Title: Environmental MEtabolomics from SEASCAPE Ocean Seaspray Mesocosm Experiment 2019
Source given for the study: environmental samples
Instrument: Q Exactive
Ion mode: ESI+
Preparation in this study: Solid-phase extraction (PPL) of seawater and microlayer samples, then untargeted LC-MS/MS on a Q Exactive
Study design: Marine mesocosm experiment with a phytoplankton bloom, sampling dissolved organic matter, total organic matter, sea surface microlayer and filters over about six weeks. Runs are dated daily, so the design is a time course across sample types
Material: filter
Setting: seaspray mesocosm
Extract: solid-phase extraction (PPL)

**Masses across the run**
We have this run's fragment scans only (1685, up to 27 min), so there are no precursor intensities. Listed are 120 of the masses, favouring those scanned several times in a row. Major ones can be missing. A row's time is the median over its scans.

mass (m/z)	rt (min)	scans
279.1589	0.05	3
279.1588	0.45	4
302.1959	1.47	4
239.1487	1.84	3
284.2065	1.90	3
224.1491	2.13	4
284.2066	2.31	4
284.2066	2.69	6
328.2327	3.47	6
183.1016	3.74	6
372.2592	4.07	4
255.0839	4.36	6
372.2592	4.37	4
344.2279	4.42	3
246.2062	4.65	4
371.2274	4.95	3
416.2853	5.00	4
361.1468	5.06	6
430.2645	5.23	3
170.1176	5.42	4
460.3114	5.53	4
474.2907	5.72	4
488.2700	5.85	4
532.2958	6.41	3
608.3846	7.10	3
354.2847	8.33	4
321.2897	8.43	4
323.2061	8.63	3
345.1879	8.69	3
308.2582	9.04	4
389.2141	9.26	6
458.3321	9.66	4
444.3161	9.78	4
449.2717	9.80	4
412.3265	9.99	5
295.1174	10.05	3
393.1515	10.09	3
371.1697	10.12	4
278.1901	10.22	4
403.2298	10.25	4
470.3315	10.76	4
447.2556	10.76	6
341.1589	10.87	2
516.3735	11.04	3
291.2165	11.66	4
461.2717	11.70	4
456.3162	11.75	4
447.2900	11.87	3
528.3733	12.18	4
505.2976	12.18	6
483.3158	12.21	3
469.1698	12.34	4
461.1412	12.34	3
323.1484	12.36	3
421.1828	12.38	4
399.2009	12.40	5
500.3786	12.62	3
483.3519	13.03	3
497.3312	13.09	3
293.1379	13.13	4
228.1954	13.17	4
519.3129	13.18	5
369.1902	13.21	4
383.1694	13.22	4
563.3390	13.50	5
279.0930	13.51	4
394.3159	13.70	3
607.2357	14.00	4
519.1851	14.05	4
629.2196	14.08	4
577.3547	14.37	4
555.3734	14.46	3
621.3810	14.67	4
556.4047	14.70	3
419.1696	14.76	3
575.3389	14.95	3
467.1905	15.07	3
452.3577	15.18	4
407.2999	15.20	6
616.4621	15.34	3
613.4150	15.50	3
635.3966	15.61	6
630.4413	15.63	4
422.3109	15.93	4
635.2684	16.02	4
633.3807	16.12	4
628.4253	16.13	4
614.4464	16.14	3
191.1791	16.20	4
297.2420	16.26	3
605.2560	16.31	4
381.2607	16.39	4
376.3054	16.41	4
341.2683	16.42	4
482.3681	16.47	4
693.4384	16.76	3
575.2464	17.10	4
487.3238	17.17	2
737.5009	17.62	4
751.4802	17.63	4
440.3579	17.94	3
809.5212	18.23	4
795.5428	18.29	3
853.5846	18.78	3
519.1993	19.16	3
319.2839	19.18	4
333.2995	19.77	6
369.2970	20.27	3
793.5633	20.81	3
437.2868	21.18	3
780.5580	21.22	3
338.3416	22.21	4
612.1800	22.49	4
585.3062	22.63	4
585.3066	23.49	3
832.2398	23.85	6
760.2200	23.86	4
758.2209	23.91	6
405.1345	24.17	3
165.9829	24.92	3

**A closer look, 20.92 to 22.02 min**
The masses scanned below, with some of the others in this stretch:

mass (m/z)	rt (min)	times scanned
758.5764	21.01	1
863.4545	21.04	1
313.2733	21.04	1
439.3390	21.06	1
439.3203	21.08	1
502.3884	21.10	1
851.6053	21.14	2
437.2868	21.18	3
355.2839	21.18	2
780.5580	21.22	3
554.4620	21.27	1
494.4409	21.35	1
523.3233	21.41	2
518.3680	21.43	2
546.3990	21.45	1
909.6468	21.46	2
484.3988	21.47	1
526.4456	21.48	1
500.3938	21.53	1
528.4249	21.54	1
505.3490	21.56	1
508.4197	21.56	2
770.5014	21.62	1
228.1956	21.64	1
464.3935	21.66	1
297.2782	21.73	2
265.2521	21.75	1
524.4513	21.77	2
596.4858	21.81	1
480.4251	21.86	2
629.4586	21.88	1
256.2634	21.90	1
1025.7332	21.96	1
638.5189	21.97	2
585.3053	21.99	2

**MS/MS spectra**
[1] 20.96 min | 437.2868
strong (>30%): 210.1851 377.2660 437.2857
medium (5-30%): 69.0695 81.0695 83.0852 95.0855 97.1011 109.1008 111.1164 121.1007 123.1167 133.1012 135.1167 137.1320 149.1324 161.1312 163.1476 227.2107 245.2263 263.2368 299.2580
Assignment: C23H42NaO6+; most likely C23H42O6 as [M+Na]+. No structure assigned.
Fragment ions: 69.0695 = C5H9+; 81.0695 = C6H9+; 83.0852 = C6H11+; 95.0855 = C7H11+; 97.1011 = C7H13+; 109.1008 = C8H13+; 111.1164 = C8H15+; 121.1007 = C9H13+; 123.1167 = C9H15+; 133.1012 = C10H13+; 135.1167 = C10H15+; 137.1320 = C10H17+; 149.1324 = C11H17+; 161.1312 = C12H17+; 163.1476 = C12H19+; 245.2263 = C18H29+; 263.2368 = C18H31O+; 299.2580 = C18H35O3+; 377.2660 = C21H38NaO4+ loss of C2H4O2; 437.2857 = C23H42NaO6+ (precursor)

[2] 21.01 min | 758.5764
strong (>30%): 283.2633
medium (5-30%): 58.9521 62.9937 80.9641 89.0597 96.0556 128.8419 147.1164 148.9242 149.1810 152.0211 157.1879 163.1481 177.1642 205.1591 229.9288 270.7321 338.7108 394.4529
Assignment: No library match. Formula: undetermined. Low-mass fragments fit 163.1481 C12H19+, 147.1164 C11H15+, 96.0556 C4H6N3+, 89.0597 C4H9O2+.

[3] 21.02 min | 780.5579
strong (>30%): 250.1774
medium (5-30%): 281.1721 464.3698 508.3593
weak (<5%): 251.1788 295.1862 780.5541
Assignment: Ion formula probably C42H79NNaO10+. Another ion of the same compound would help confirm this.
Fragment ions: 250.1774 = C13H25NNaO2+; 281.1721 = C14H26NaO4+; 464.3698 = C26H51NNaO4+; 508.3593 = C27H51NNaO6+; 780.5541 = C42H79NNaO10+ (precursor)

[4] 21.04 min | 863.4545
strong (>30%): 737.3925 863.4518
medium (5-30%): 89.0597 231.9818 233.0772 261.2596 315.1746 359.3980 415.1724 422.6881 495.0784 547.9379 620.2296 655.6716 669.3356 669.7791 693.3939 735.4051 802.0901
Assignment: The ion is C47H68NaO13+. Another ion of the same compound would help confirm this.

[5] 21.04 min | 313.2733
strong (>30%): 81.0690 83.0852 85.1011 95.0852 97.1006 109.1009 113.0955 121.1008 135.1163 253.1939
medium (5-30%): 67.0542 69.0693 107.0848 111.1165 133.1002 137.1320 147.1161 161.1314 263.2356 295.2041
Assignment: Probably FA 18:1;O methyl ester, C19H36O3, as [M+H]+.
Fragment ions: 67.0542 = C5H7+; 69.0693 = C5H9+; 81.0690 = C6H9+; 83.0852 = C6H11+; 85.1011 = C6H13+; 95.0852 = C7H11+; 97.1006 = C7H13+; 107.0848 = C8H11+; 109.1009 = C8H13+; 111.1165 = C8H15+; 113.0955 = C7H13O+; 121.1008 = C9H13+; 133.1002 = C10H13+; 135.1163 = C10H15+; 137.1320 = C10H17+; 147.1161 = C11H15+; 161.1314 = C12H17+; 263.2356 = C18H31O+

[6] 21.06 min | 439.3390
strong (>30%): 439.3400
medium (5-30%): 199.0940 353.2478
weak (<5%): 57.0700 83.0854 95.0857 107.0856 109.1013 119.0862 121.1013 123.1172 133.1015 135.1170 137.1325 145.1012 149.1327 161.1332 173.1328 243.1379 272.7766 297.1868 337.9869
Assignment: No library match. Formula: undetermined. Low-mass fragments fit 145.1012 C11H13+, 135.1170 C10H15+, 109.1013 C8H13+, 107.0856 C8H11+, 95.0857 C7H11+, 57.0700 C4H9+.

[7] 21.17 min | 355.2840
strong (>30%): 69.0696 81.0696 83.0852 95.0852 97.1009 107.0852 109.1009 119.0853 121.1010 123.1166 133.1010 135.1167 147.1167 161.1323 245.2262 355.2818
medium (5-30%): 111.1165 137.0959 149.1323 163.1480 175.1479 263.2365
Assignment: C21H39O4+; most likely C21H38O4 as [M+H]+. No structure assigned.
Fragment ions: 69.0696 = C5H9+; 81.0696 = C6H9+; 83.0852 = C6H11+; 95.0852 = C7H11+; 97.1009 = C7H13+; 107.0852 = C8H11+; 109.1009 = C8H13+; 111.1165 = C8H15+; 119.0853 = C9H11+; 121.1010 = C9H13+; 123.1166 = C9H15+; 133.1010 = C10H13+; 135.1167 = C10H15+; 137.0959 = C9H13O+; 147.1167 = C11H15+; 149.1323 = C11H17+; 161.1323 = C12H17+; 163.1480 = C12H19+; 175.1479 = C13H19+; 245.2262 = C18H29+; 263.2365 = C18H31O+ loss of C3H8O3; 355.2818 = C21H39O4+ (precursor)

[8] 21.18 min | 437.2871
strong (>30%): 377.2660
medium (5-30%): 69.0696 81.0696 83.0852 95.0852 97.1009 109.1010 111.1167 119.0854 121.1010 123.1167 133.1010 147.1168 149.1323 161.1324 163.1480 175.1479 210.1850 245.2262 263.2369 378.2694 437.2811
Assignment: C23H42NaO6+; most likely C23H42O6 as [M+Na]+. No structure assigned.
Fragment ions: 69.0696 = C5H9+; 81.0696 = C6H9+; 83.0852 = C6H11+; 95.0852 = C7H11+; 97.1009 = C7H13+; 109.1010 = C8H13+; 111.1167 = C8H15+; 119.0854 = C9H11+; 121.1010 = C9H13+; 123.1167 = C9H15+; 133.1010 = C10H13+; 147.1168 = C11H15+; 149.1323 = C11H17+; 161.1324 = C12H17+; 163.1480 = C12H19+; 175.1479 = C13H19+; 245.2262 = C18H29+; 263.2369 = C18H31O+; 377.2660 = C21H38NaO4+ loss of C2H4O2

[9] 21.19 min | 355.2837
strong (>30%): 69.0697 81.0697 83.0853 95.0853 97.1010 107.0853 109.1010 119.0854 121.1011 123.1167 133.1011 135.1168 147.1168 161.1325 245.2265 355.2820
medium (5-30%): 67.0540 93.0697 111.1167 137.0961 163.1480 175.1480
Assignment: The ion is C21H39O4+.
Fragment ions: 67.0540 = C5H7+; 69.0697 = C5H9+; 81.0697 = C6H9+; 83.0853 = C6H11+; 93.0697 = C7H9+; 95.0853 = C7H11+; 97.1010 = C7H13+; 107.0853 = C8H11+; 109.1010 = C8H13+; 111.1167 = C8H15+; 119.0854 = C9H11+; 121.1011 = C9H13+; 123.1167 = C9H15+; 133.1011 = C10H13+; 135.1168 = C10H15+; 137.0961 = C9H13O+; 147.1168 = C11H15+; 161.1325 = C12H17+; 163.1480 = C12H19+; 175.1480 = C13H19+; 245.2265 = C18H29+; 355.2820 = C21H39O4+ (precursor)

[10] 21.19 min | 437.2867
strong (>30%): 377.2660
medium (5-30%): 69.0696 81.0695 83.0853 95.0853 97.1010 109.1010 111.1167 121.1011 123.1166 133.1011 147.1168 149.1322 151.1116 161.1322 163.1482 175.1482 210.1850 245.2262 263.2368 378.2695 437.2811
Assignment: C23H42NaO6+; most likely C23H42O6 as [M+Na]+. No structure assigned.
Fragment ions: 69.0696 = C5H9+; 81.0695 = C6H9+; 83.0853 = C6H11+; 95.0853 = C7H11+; 97.1010 = C7H13+; 109.1010 = C8H13+; 111.1167 = C8H15+; 121.1011 = C9H13+; 123.1166 = C9H15+; 133.1011 = C10H13+; 147.1168 = C11H15+; 149.1322 = C11H17+; 151.1116 = C10H15O+; 161.1322 = C12H17+; 163.1482 = C12H19+; 175.1482 = C13H19+; 245.2262 = C18H29+; 263.2368 = C18H31O+; 377.2660 = C21H38NaO4+ loss of C2H4O2

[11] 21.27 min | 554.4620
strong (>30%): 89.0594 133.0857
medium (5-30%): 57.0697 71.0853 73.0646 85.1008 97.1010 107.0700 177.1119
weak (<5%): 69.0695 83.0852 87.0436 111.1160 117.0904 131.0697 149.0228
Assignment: Tentatively CCCCCCCCCCCCCCCOCCOCCOCCOCCOCCOCCOCCO or a related isomer (C29H60O8, [M+NH4]+). Class: Organooxygen compounds.
Fragment ions: 57.0697 = C4H9+; 71.0853 = C5H11+; 73.0646 = C4H9O+; 85.1008 = C6H13+; 97.1010 = C7H13+; 107.0700 = C4H11O3+

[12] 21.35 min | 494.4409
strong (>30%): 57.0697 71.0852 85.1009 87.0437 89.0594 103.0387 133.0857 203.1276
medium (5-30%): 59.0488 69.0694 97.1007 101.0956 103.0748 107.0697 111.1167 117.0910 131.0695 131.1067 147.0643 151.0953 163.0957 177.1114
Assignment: Ion formula probably C27H60NO6+.
Possible structures for C27H56O6 [M+NH4]+ (probability): CCCCCCCCCCCCCCCCCOCCOCCOCCOCCOCCO: 0.26; none of these: 0.74
Fragment ions: 57.0697 = C4H9+; 59.0488 = C3H7O+; 69.0694 = C5H9+; 71.0852 = C5H11+; 85.1009 = C6H13+; 87.0437 = C4H7O2+; 97.1007 = C7H13+; 101.0956 = C6H13O+; 103.0387 = C4H7O3+; 103.0748 = C5H11O2+; 107.0697 = C4H11O3+; 111.1167 = C8H15+; 117.0910 = C6H13O2+; 131.0695 = C6H11O3+; 131.1067 = C7H15O2+; 147.0643 = C6H11O4+; 151.0953 = C6H15O4+; 163.0957 = C7H15O4+; 203.1276 = C10H19O4+

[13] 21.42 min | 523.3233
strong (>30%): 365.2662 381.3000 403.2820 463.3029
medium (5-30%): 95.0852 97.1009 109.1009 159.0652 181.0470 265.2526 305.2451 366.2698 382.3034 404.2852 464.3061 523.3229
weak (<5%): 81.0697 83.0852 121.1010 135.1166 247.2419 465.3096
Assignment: Tentatively 2,3-diacetyloxypropyl 12-acetyloxyoctadecanoate, CCCCCCC(CCCCCCCCCCC(=O)OCC(COC(C)=O)OC(C)=O)OC(C)=O or a related isomer (C27H48O8, [M+Na]+).
Possible structures for C27H48O8 [M+Na]+ (probability): 2,3-diacetyloxypropyl 12-acetyloxyoctadecanoate, CCCCCCC(CCCCCCCCCCC(=O)OCC(COC(C)=O)OC(C)=O)OC(C)=O: 0.37; 1,3-diacetyloxypropan-2-yl 12-acetyloxyoctadecanoate, CCCCCCC(CCCCCCCCCCC(=O)OC(COC(C)=O)COC(C)=O)OC(C)=O: 0.07; CCCCCCCC(CCCCCCCCCC(=O)OCC(COC(C)=O)OC(C)=O)OC(C)=O: 0.06; 2,3-diacetyloxypropyl 3-acetyloxyoctadecanoate, CCCCCCCCCCCCCCCC(CC(=O)OCC(COC(C)=O)OC(C)=O)OC(C)=O: 0.03; none of these: 0.47
Fragment ions: 81.0697 = C6H9+; 95.0852 = C7H11+; 97.1009 = C7H13+; 109.1009 = C8H13+; 135.1166 = C10H15+; 159.0652 = C7H11O4+; 181.0470 = C7H10NaO4+; 247.2419 = C18H31+; 265.2526 = C18H33O+; 305.2451 = C18H34NaO2+; 365.2662 = C20H38NaO4+; 381.3000 = C23H41O4+; 403.2820 = C23H40NaO4+; 463.3029 = C25H44NaO6+ loss of C2H4O2; 523.3229 = C27H48NaO8+ (precursor)

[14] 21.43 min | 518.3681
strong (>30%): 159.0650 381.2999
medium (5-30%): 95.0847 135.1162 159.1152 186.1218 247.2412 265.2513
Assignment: Comes out with scan 13, and the two masses fit one molecule, C27H48O8, as [M+Na]+ there and [M+NH4]+ here. That would make the ion C27H52NO8+.
Possible structures for C27H48O8 [M+NH4]+ (probability): 2,3-diacetyloxypropyl 12-acetyloxyoctadecanoate, CCCCCCC(CCCCCCCCCCC(=O)OCC(COC(C)=O)OC(C)=O)OC(C)=O: 0.45; 1,3-diacetyloxypropan-2-yl 12-acetyloxyoctadecanoate, CCCCCCC(CCCCCCCCCCC(=O)OC(COC(C)=O)COC(C)=O)OC(C)=O: 0.07; CCCCCCCC(CCCCCCCCCC(=O)OCC(COC(C)=O)OC(C)=O)OC(C)=O: 0.06; 2,3-diacetyloxypropyl 9-acetyloxyoctadecanoate, CCCCCCCCCC(CCCCCCCC(=O)OCC(COC(C)=O)OC(C)=O)OC(C)=O: 0.04; 1,3-diacetyloxypropan-2-yl 10-acetyloxyoctadecanoate, CCCCCCCCC(CCCCCCCCC(=O)OC(COC(C)=O)COC(C)=O)OC(C)=O: 0.03; none of these: 0.35
Fragment ions: 95.0847 = C7H11+; 135.1162 = C10H15+; 159.0650 = C7H11O4+; 247.2412 = C18H31+; 265.2513 = C18H33O+; 381.2999 = C23H41O4+

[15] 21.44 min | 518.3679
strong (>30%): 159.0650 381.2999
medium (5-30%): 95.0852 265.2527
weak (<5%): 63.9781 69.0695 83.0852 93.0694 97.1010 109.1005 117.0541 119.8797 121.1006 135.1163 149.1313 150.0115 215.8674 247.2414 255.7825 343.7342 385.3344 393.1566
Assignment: Comes out with scan 13, and together they fit one molecule, C27H48O8, as [M+Na]+ there and [M+NH4]+ here. So this ion is probably C27H52NO8+.
Possible structures for C27H48O8 [M+NH4]+ (probability): 2,3-diacetyloxypropyl 12-acetyloxyoctadecanoate, CCCCCCC(CCCCCCCCCCC(=O)OCC(COC(C)=O)OC(C)=O)OC(C)=O: 0.45; 1,3-diacetyloxypropan-2-yl 12-acetyloxyoctadecanoate, CCCCCCC(CCCCCCCCCCC(=O)OC(COC(C)=O)COC(C)=O)OC(C)=O: 0.07; CCCCCCCC(CCCCCCCCCC(=O)OCC(COC(C)=O)OC(C)=O)OC(C)=O: 0.06; 2,3-diacetyloxypropyl 9-acetyloxyoctadecanoate, CCCCCCCCCC(CCCCCCCC(=O)OCC(COC(C)=O)OC(C)=O)OC(C)=O: 0.04; 1,3-diacetyloxypropan-2-yl 10-acetyloxyoctadecanoate, CCCCCCCCC(CCCCCCCCC(=O)OC(COC(C)=O)COC(C)=O)OC(C)=O: 0.03; none of these: 0.35
Fragment ions: 69.0695 = C5H9+; 95.0852 = C7H11+; 97.1010 = C7H13+; 109.1005 = C8H13+; 117.0541 = C5H9O3+; 121.1006 = C9H13+; 159.0650 = C7H11O4+; 247.2414 = C18H31+; 265.2527 = C18H33O+; 381.2999 = C23H41O4+

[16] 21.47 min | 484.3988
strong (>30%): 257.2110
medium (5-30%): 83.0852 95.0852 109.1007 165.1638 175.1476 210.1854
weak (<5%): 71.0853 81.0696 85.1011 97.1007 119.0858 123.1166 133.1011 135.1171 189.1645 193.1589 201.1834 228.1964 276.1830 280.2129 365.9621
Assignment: The ion is C28H54NO5+. Class: Glycerolipids.
Fragment ions: 81.0696 = C6H9+; 83.0852 = C6H11+; 85.1011 = C6H13+; 95.0852 = C7H11+; 97.1007 = C7H13+; 109.1007 = C8H13+; 123.1166 = C9H15+; 165.1638 = C12H21+; 175.1476 = C13H19+; 210.1854 = C13H24NO+; 257.2110 = C15H29O3+

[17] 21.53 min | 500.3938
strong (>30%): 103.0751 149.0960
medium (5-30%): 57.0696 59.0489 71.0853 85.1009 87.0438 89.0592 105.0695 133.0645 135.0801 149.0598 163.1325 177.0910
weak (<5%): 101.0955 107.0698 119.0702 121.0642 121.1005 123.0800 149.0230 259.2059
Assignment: The ion is C28H54NO6+. Class: Phenol ethers.
Fragment ions: 57.0696 = C4H9+; 59.0489 = C3H7O+; 71.0853 = C5H11+; 85.1009 = C6H13+; 87.0438 = C4H7O2+; 101.0955 = C6H13O+; 103.0751 = C5H11O2+; 105.0695 = C8H9+; 119.0702 = C5H11O3+; 121.1005 = C9H13+; 123.0800 = C8H11O+; 133.0645 = C9H9O+; 135.0801 = C9H11O+; 149.0598 = C9H9O2+; 149.0960 = C10H13O+; 163.1325 = C8H19O3+; 177.0910 = C11H13O2+

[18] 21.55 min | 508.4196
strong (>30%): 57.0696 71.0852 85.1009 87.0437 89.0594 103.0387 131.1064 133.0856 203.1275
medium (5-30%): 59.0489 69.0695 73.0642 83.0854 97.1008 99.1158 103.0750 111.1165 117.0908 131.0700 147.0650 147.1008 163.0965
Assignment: C27H58NO7+; most likely C27H54O7 as [M+NH4]+. No structure assigned.
Fragment ions: 57.0696 = C4H9+; 59.0489 = C3H7O+; 69.0695 = C5H9+; 71.0852 = C5H11+; 73.0642 = C4H9O+; 83.0854 = C6H11+; 85.1009 = C6H13+; 87.0437 = C4H7O2+; 97.1008 = C7H13+; 99.1158 = C7H15+; 103.0387 = C4H7O3+; 103.0750 = C5H11O2+; 111.1165 = C8H15+; 117.0908 = C6H13O2+; 131.0700 = C6H11O3+; 131.1064 = C7H15O2+; 147.0650 = C6H11O4+; 147.1008 = C7H15O3+; 163.0965 = C7H15O4+; 203.1275 = C10H19O4+

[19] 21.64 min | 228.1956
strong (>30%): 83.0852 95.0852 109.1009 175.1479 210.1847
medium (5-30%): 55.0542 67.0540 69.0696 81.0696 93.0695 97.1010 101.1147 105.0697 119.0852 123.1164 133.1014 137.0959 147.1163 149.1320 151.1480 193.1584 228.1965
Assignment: The ion is C13H26NO2+.
Fragment ions: 55.0542 = C4H7+; 67.0540 = C5H7+; 69.0696 = C5H9+; 81.0696 = C6H9+; 83.0852 = C6H11+; 93.0695 = C7H9+; 95.0852 = C7H11+; 97.1010 = C7H13+; 105.0697 = C8H9+; 109.1009 = C8H13+; 119.0852 = C9H11+; 123.1164 = C9H15+; 133.1014 = C10H13+; 147.1163 = C11H15+; 149.1320 = C11H17+; 151.1480 = C11H19+ loss of C2H7NO2; 175.1479 = C13H19+ loss of 2 H2O + NH3; 193.1584 = C13H21O+ loss of H2O + NH3; 210.1847 = C13H24NO+ loss of H2O; 228.1965 = C13H26NO2+ (precursor)

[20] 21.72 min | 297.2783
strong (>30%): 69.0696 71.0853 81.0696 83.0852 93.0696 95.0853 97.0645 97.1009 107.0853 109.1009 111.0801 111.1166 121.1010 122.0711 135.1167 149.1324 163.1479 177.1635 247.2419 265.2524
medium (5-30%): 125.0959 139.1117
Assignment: Tentatively the lipid FA 18:1 methyl ester (C19H36O2, [M+H]+).
Fragment ions: 69.0696 = C5H9+; 71.0853 = C5H11+; 81.0696 = C6H9+; 83.0852 = C6H11+; 93.0696 = C7H9+; 95.0853 = C7H11+; 97.0645 = C6H9O+; 97.1009 = C7H13+; 107.0853 = C8H11+; 109.1009 = C8H13+; 111.0801 = C7H11O+; 111.1166 = C8H15+; 121.1010 = C9H13+; 125.0959 = C8H13O+; 135.1167 = C10H15+; 139.1117 = C9H15O+; 149.1324 = C11H17+; 163.1479 = C12H19+; 247.2419 = C18H31+; 265.2524 = C18H33O+ loss of CH4O

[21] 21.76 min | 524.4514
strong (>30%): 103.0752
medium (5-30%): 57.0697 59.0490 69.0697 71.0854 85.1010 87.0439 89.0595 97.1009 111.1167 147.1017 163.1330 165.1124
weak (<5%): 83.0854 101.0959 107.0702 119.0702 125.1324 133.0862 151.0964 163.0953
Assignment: C28H62NO7+; most likely C28H58O7 as [M+NH4]+. No structure assigned. Class: Organooxygen compounds.
Possible structures for C28H58O7 [M+NH4]+ (probability): CCCCCCCCCCCCCCCOCCOCCOCCOCCOCCOCCOC: 0.49; none of these: 0.51
Fragment ions: 57.0697 = C4H9+; 59.0490 = C3H7O+; 69.0697 = C5H9+; 71.0854 = C5H11+; 83.0854 = C6H11+; 85.1010 = C6H13+; 87.0439 = C4H7O2+; 97.1009 = C7H13+; 103.0752 = C5H11O2+; 111.1167 = C8H15+; 119.0702 = C5H11O3+; 125.1324 = C9H17+; 147.1017 = C7H15O3+; 163.1330 = C8H19O3+; 165.1124 = C7H17O4+

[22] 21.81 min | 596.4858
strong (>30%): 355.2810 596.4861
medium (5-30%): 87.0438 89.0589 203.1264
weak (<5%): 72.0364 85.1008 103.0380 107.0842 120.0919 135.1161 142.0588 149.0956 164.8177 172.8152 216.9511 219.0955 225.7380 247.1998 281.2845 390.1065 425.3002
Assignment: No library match. Formula: undetermined. Low-mass fragments fit 149.0956 C10H13O+, 87.0438 C4H7O2+.

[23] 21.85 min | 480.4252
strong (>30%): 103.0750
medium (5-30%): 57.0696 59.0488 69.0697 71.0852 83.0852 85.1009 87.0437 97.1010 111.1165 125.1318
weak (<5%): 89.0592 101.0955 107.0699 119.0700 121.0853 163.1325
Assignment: Ion formula probably C26H58NO6+.
Fragment ions: 57.0696 = C4H9+; 59.0488 = C3H7O+; 69.0697 = C5H9+; 71.0852 = C5H11+; 83.0852 = C6H11+; 85.1009 = C6H13+; 87.0437 = C4H7O2+; 97.1010 = C7H13+; 103.0750 = C5H11O2+; 111.1165 = C8H15+; 121.0853 = C5H13O3+; 125.1318 = C9H17+; 163.1325 = C8H19O3+

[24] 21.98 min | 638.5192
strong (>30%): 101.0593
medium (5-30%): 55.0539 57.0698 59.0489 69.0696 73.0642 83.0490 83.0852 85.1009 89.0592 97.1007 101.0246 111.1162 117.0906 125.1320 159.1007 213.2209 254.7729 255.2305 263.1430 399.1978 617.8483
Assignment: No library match. Ranked ion formulas (unconfirmed): C34H72NO9+ 0.75. Top candidate: [M+NH4]+ of C34H68O9. Under C34H72NO9+: peaks explained: 255.2305 C16H31O2+, 213.2209 C14H29O+, 159.1007 C8H15O3+, 125.1320 C9H17+, 117.0906 C6H13O2+, 111.1162 C8H15+, 101.0593 C5H9O2+, 97.1007 C7H13+, 85.1009 C6H13+, 83.0852 C6H11+, 83.0490 C5H7O+, 73.0642 C4H9O+, 69.0696 C5H9+, 59.0489 C3H7O+, 57.0698 C4H9+, 55.0539 C4H7+.

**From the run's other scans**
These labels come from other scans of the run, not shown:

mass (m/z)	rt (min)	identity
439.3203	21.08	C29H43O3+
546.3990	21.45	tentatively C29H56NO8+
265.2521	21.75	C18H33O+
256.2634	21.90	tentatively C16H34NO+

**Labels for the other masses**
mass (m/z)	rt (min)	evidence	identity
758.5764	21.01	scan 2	unlabelled
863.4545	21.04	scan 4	probably C47H68NaO13+
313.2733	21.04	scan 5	likely FA 18:1;O methyl ester, C19H36O3 [M+H]+
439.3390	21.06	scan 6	unlabelled
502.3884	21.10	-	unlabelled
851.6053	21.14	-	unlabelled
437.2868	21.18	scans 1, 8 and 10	probably C23H42O6 [M+Na]+
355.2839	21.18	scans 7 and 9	probably C21H38O4 [M+H]+
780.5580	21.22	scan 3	tentatively C42H79NNaO10+
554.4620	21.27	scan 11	tentatively CCCCCCCCCCCCCCCOCCOCCOCCOCCOCCOCCOCCO or an isomer, C29H60O8 [M+NH4]+, usually a lab contaminant
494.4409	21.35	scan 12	tentatively C27H60NO6+
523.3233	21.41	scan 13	tentatively 2,3-diacetyloxypropyl 12-acetyloxyoctadecanoate or an isomer, C27H48O8 [M+Na]+
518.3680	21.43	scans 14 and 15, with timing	probably [M+NH4]+ of the molecule that gives 523.3233 (C27H48O8)
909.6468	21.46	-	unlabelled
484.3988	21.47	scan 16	C28H54NO5+
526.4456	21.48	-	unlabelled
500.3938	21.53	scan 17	C28H54NO6+
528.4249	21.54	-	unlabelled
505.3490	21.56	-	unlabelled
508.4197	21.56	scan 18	probably C27H54O7 [M+NH4]+
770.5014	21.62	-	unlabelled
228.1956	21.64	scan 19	C13H26NO2+
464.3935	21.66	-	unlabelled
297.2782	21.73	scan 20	tentatively FA 18:1 methyl ester, C19H36O2 [M+H]+
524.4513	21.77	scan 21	probably C28H58O7 [M+NH4]+
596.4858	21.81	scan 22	unlabelled
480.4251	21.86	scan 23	tentatively C26H58NO6+
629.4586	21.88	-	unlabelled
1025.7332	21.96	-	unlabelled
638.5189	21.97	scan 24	unlabelled
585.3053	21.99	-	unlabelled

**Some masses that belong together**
- At 21.41 min, 2 masses probably come from one molecule, tentatively 2,3-diacetyloxypropyl 12-acetyloxyoctadecanoate or an isomer (C27H48O8): 523.3233 [M+Na]+ and 518.3680 [M+NH4]+.